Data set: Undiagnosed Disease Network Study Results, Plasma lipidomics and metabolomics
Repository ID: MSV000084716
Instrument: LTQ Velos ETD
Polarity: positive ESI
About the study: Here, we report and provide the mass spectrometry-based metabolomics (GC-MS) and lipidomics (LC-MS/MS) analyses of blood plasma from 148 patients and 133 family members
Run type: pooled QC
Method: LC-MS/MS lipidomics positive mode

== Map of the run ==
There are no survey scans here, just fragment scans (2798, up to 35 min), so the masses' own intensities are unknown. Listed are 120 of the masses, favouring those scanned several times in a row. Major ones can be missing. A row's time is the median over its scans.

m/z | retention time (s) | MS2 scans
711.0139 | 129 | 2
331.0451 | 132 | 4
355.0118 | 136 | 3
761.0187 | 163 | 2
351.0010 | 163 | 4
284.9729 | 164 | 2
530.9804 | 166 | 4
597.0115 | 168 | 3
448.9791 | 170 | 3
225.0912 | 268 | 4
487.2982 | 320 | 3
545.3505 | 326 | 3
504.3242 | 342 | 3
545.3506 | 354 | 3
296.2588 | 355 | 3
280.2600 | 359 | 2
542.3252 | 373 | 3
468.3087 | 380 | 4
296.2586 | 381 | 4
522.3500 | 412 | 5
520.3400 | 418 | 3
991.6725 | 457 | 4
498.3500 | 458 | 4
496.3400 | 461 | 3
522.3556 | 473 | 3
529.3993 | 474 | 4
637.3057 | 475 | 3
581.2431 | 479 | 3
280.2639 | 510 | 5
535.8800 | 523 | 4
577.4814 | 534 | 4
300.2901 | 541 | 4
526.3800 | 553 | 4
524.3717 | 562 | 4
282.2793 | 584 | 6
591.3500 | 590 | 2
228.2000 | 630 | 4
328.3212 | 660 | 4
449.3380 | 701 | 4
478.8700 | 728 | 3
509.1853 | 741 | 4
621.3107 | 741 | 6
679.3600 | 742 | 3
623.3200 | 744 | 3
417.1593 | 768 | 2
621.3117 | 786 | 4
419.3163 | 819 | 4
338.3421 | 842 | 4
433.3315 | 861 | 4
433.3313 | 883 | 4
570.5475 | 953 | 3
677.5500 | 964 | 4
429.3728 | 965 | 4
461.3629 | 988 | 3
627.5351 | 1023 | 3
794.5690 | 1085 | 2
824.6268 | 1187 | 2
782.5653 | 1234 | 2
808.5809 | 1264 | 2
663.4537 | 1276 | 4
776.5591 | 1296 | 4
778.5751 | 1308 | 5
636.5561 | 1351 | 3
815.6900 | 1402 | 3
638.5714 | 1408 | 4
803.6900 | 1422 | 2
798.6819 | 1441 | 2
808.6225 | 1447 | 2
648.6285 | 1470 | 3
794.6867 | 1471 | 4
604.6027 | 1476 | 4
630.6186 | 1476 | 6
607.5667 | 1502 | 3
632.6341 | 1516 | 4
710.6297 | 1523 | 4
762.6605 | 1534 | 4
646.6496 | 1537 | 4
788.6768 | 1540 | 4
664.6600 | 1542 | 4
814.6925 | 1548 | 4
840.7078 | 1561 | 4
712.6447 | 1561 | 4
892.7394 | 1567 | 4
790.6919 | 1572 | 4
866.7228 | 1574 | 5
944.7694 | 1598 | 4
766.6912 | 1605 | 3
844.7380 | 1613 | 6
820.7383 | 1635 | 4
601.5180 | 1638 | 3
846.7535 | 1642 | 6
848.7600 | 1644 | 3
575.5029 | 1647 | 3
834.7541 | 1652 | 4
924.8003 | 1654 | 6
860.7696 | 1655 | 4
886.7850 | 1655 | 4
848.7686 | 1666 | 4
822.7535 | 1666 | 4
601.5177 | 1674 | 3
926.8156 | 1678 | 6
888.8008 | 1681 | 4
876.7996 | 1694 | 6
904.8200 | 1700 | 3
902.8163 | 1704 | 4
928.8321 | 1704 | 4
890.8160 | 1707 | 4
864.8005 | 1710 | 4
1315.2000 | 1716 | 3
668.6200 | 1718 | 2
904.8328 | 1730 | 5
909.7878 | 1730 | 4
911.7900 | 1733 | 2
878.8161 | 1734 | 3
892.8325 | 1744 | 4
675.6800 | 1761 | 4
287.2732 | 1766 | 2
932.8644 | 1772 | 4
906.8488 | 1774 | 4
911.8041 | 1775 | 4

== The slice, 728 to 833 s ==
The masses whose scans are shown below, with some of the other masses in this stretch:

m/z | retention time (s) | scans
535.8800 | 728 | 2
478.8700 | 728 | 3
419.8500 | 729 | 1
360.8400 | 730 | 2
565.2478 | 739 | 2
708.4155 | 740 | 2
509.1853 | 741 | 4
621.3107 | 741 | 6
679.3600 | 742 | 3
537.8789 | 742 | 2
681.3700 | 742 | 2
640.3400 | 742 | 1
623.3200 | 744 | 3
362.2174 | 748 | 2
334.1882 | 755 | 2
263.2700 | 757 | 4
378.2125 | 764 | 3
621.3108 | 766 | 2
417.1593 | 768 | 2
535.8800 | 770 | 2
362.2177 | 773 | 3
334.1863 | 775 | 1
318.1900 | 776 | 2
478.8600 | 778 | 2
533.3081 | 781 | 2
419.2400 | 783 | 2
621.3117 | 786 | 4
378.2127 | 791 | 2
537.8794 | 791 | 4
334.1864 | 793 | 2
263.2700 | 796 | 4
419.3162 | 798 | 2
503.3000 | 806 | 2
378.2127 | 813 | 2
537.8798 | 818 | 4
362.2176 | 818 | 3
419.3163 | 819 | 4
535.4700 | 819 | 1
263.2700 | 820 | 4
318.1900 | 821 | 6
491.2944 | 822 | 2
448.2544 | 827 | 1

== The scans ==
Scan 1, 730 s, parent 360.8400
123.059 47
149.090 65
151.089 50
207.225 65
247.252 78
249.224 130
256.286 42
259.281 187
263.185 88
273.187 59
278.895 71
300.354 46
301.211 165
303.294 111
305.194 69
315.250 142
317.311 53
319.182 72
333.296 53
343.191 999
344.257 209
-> Reads as inorganic or metal-containing ion. This scan alone may not settle the call.

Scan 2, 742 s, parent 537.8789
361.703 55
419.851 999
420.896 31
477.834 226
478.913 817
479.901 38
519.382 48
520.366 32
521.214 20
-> Reads as inorganic or metal-containing ion. This scan alone may not settle the call.

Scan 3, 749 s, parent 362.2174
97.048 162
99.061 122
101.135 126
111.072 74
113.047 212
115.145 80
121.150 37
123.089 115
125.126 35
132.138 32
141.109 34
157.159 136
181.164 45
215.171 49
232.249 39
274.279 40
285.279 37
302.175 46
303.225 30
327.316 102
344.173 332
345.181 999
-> Composition C17H32NO7+; not identified further. This scan alone may not settle the call.

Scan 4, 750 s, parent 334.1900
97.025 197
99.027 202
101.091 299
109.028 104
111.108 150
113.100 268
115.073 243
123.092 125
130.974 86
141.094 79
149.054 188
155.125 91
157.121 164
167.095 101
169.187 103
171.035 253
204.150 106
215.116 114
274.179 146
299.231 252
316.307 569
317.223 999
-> By mass alone: 123.092 C7H11N2+, 109.028 C6H5O2+.

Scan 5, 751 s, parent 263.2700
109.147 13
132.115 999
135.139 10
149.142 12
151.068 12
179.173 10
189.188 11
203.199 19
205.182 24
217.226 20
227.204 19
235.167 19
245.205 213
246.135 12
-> Tentative composition C14H35N2O2+. This scan alone may not settle the call.

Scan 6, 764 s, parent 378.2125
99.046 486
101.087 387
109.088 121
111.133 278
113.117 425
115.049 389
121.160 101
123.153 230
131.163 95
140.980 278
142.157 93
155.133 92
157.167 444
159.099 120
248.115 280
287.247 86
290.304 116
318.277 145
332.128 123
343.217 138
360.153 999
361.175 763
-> Tentative composition C17H32NO8+. This scan alone may not settle the call.

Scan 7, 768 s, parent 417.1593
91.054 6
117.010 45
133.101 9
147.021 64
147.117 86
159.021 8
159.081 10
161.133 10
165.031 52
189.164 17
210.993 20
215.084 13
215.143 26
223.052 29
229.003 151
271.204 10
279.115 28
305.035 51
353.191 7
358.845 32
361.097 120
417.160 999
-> Likely formula C19H30O6P2 ([M+H]+, ion C19H31O6P2+).
Peaks: 417.160: C19H31O6P2+ precursor; 361.097: C15H23O6P2+ (loss of C4H8); 305.035: C11H15O6P2+; 279.115: C15H20O3P+; 229.003: C5H11O6P2+; 223.052: C11H12O3P+; 215.143: C15H19O+; 215.084: C10H16O3P+; 210.993: C5H9O5P2+; 189.164: C14H21+; 161.133: C12H17+; 159.081: C11H11O+; 159.021: C6H8O3P+; 147.117: C11H15+; 147.021: C5H8O3P+; 133.101: C10H13+
Structure candidates for C19H30O6P2 [M+H]+, most likely first: CC(C)(C)c1ccc(OP2OCC3(COP(O)OC3)CO2)c(C(C)(C)C)c1, p=51%; none of these, p=49%

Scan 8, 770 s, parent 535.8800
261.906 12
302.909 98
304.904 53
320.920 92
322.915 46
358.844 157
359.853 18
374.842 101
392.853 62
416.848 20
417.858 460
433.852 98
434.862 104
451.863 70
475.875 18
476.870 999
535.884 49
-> Reads as inorganic or metal-containing ion.

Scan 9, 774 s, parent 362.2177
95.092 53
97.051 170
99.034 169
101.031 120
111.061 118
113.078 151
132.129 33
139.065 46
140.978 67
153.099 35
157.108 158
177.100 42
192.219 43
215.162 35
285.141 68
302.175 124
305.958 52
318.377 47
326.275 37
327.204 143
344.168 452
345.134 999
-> Composition C17H32NO7+; not identified further. This scan alone may not settle the call.

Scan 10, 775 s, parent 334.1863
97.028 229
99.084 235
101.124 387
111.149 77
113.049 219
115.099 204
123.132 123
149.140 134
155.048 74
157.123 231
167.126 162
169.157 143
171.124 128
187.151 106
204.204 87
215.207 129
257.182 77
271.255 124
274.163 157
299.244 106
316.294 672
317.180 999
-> By mass alone: 171.124 C7H15N4O+, 157.123 C9H17O2+, 149.140 C5H17N4O+, 97.028 C5H5O2+.

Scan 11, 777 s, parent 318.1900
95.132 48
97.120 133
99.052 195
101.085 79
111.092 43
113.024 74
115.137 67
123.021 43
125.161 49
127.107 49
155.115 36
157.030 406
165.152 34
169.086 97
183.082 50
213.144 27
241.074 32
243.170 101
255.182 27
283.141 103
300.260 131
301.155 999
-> Composition C15H28NO6+; not identified further. This scan alone may not settle the call. Much of the strong signal is not assigned to this ion.

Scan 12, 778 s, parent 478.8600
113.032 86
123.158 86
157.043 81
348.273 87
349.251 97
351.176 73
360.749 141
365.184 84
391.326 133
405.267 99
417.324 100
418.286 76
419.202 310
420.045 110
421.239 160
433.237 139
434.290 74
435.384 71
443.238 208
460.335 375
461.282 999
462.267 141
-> Reads as inorganic or metal-containing ion. This scan alone may not settle the call.

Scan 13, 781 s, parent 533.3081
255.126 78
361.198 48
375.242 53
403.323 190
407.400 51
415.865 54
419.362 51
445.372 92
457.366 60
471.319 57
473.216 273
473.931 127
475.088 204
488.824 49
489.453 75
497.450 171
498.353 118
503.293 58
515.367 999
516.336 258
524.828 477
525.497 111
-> Tentative composition C28H46NaO8+. This scan alone may not settle the call.

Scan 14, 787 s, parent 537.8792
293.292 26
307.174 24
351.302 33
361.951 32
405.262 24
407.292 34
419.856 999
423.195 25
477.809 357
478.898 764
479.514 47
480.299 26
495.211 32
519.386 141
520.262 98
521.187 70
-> Tentative composition C21H10BrKNO5S2+. This scan alone may not settle the call.

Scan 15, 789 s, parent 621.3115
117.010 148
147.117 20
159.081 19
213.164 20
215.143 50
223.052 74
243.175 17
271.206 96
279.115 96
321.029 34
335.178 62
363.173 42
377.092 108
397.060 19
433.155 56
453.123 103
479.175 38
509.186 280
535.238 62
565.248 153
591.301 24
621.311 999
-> [M+H]+ of C33H50O7P2; best candidate, uncertain: CC(C)(C)c1ccc(OP2OCC3(CO2)COP(=O)(Oc2ccc(C(C)(C)C)cc2C(C)(C)C)OC3)c(C(C)(C)C)c1.
Peaks: 621.311: C33H51O7P2+ precursor; 591.301: C32H49O6P2+ (loss of CH2O); 565.248: C29H43O7P2+ (loss of C4H8); 535.238: C28H41O6P2+ (loss of C5H10O); 509.186: C25H35O7P2+; 479.175: C24H33O6P2+; 453.123: C21H27O7P2+; 433.155: C19H31O7P2+; 397.060: C17H19O7P2+; 377.092: C15H23O7P2+; 363.173: C20H28O4P+; 335.178: C19H28O3P+; 321.029: C11H15O7P2+; 279.115: C15H20O3P+; 271.206: C19H27O+; 243.175: C17H23O+; 223.052: C11H12O3P+; 215.143: C15H19O+; 213.164: C16H21+; 159.081: C11H11O+; 147.117: C11H15+
Structure candidates for C33H50O7P2 [M+H]+, most likely first: CC(C)(C)c1ccc(OP2OCC3(CO2)COP(=O)(Oc2ccc(C(C)(C)C)cc2C(C)(C)C)OC3)c(C(C)(C)C)c1, p=55%; none of these, p=45%

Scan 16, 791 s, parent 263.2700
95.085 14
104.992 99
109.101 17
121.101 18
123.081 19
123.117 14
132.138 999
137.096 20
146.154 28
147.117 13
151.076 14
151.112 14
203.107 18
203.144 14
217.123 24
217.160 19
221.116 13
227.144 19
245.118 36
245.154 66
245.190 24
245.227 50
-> Tentative composition C14H35N2O2+.
Peaks: 132.138: C7H18NO+

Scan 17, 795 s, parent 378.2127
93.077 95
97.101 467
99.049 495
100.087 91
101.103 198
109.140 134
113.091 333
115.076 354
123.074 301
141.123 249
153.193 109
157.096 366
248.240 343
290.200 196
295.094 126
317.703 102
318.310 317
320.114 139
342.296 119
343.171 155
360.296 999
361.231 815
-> Tentative composition C17H32NO8+. This scan alone may not settle the call.

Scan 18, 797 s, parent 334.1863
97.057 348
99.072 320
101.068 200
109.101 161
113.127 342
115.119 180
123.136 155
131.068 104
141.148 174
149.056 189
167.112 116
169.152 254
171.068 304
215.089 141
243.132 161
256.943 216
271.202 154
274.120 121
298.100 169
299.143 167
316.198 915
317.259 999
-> By mass alone: 109.101 C8H13+.

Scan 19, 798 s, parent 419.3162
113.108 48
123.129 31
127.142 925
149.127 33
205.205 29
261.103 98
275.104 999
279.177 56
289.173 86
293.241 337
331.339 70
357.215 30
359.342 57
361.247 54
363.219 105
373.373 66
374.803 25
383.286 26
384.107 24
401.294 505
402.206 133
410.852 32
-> Tentative composition C26H43O4+. This scan alone may not settle the call. Much of the strong signal is not assigned to this ion.

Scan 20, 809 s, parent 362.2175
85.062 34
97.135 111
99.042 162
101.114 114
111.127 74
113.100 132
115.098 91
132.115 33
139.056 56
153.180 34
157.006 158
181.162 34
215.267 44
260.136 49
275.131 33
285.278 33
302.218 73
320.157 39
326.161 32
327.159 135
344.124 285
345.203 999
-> Composition C17H32NO7+; not identified further. This scan alone may not settle the call.

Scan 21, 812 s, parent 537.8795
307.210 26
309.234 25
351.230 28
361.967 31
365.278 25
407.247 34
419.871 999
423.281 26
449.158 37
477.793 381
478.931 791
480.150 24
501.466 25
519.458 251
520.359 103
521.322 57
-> Reads as inorganic or metal-containing ion. This scan alone may not settle the call.

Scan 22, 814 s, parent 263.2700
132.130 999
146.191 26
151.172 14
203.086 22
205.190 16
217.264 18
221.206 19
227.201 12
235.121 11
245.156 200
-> Tentative composition C14H35N2O2+. This scan alone may not settle the call. Much of the strong signal is not assigned to this ion.

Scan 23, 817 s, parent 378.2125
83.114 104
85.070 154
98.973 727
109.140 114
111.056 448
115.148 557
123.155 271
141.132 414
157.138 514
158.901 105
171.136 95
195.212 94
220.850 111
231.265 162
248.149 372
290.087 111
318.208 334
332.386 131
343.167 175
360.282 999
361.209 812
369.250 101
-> Tentative composition C17H32NO8+. This scan alone may not settle the call.

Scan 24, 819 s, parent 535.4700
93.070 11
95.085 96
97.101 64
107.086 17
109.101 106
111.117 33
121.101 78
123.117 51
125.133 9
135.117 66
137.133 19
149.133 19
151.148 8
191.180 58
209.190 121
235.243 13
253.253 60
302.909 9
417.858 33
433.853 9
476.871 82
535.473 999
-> Tentative composition C34H63O4+.
Peaks: 535.473: C34H63O4+ precursor; 253.253: C17H33O+; 235.243: C17H31+; 209.190: C14H25O+; 191.180: C14H23+; 151.148: C11H19+; 149.133: C11H17+; 137.133: C10H17+; 135.117: C10H15+; 125.133: C9H17+; 123.117: C9H15+; 121.101: C9H13+; 111.117: C8H15+; 109.101: C8H13+; 107.086: C8H11+; 97.101: C7H13+; 95.085: C7H11+; 93.070: C7H9+

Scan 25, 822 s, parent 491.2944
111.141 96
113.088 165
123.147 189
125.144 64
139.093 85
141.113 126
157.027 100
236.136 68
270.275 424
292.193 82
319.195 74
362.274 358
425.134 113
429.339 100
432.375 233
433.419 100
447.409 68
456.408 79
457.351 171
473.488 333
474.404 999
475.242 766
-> By mass alone: 141.113 C6H13N4+.

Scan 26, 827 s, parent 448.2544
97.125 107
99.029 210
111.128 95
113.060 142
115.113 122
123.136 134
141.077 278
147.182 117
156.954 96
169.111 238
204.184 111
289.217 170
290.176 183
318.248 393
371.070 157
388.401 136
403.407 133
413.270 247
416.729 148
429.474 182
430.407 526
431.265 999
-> By mass alone: 141.077 C5H9N4O+, 113.060 C6H9O2+.

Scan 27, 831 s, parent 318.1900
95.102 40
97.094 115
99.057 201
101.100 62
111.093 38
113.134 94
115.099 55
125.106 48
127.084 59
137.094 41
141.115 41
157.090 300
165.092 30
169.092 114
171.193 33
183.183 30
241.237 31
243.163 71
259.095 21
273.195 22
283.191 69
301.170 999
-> Composition C15H28NO6+; not identified further. This scan alone may not settle the call. Much of the strong signal is not assigned to this ion.

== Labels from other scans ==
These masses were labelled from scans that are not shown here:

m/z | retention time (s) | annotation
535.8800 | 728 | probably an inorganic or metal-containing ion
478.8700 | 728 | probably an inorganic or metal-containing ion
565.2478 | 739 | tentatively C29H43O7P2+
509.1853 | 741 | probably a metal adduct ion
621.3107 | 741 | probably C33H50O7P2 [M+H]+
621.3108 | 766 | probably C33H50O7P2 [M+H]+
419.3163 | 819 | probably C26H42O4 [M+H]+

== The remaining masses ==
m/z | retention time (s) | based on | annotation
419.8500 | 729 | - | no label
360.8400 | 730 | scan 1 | probably an inorganic or metal-containing ion
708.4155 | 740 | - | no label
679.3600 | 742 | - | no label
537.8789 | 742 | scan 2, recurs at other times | probably an inorganic or metal-containing ion (perhaps background, or a peak's tail)
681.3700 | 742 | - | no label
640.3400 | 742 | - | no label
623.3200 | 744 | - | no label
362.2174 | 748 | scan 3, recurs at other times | probably C17H32NO7+ (perhaps background, or a peak's tail)
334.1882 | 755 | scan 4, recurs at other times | no label (perhaps background, or a peak's tail)
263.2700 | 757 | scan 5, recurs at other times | tentatively C14H35N2O2+ (perhaps background, or a peak's tail)
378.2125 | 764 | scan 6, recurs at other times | tentatively C17H32NO8+ (perhaps background, or a peak's tail)
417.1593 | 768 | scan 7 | probably C19H30O6P2 [M+H]+
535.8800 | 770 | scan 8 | probably an inorganic or metal-containing ion
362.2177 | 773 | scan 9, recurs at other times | probably C17H32NO7+ (perhaps background, or a peak's tail)
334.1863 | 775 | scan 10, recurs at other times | no label (perhaps background, or a peak's tail)
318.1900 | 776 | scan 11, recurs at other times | probably C15H28NO6+ (the spectrum may be mixed) (perhaps background, or a peak's tail)
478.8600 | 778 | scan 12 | probably an inorganic or metal-containing ion
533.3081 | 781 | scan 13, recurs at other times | tentatively C28H46NaO8+ (perhaps background, or a peak's tail)
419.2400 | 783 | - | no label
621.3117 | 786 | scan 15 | tentatively CC(C)(C)c1ccc(OP2OCC3(CO2)COP(=O)(Oc2ccc(C(C)(C)C)cc2C(C)(C)C)OC3)c(C(C)(C)C)c1, C33H50O7P2 [M+H]+, usually a lab contaminant
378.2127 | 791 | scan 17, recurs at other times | tentatively C17H32NO8+ (perhaps background, or a peak's tail)
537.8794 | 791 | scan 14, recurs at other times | tentatively C21H10BrKNO5S2+ (perhaps background, or a peak's tail)
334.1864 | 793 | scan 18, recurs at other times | no label (perhaps background, or a peak's tail)
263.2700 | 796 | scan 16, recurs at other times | tentatively C14H35N2O2+ (perhaps background, or a peak's tail)
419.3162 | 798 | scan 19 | tentatively C26H43O4+ (the spectrum may be mixed)
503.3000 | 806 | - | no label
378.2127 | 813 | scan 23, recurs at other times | tentatively C17H32NO8+ (perhaps background, or a peak's tail)
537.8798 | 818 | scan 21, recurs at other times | probably an inorganic or metal-containing ion (perhaps background, or a peak's tail)
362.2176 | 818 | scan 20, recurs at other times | probably C17H32NO7+ (perhaps background, or a peak's tail)
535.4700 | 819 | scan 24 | tentatively C34H63O4+
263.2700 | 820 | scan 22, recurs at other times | tentatively C14H35N2O2+ (the spectrum may be mixed) (perhaps background, or a peak's tail)
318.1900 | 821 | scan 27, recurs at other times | probably C15H28NO6+ (the spectrum may be mixed) (perhaps background, or a peak's tail)
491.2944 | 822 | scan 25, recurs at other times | no label (perhaps background, or a peak's tail)
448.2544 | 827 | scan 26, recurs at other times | no label (perhaps background, or a peak's tail)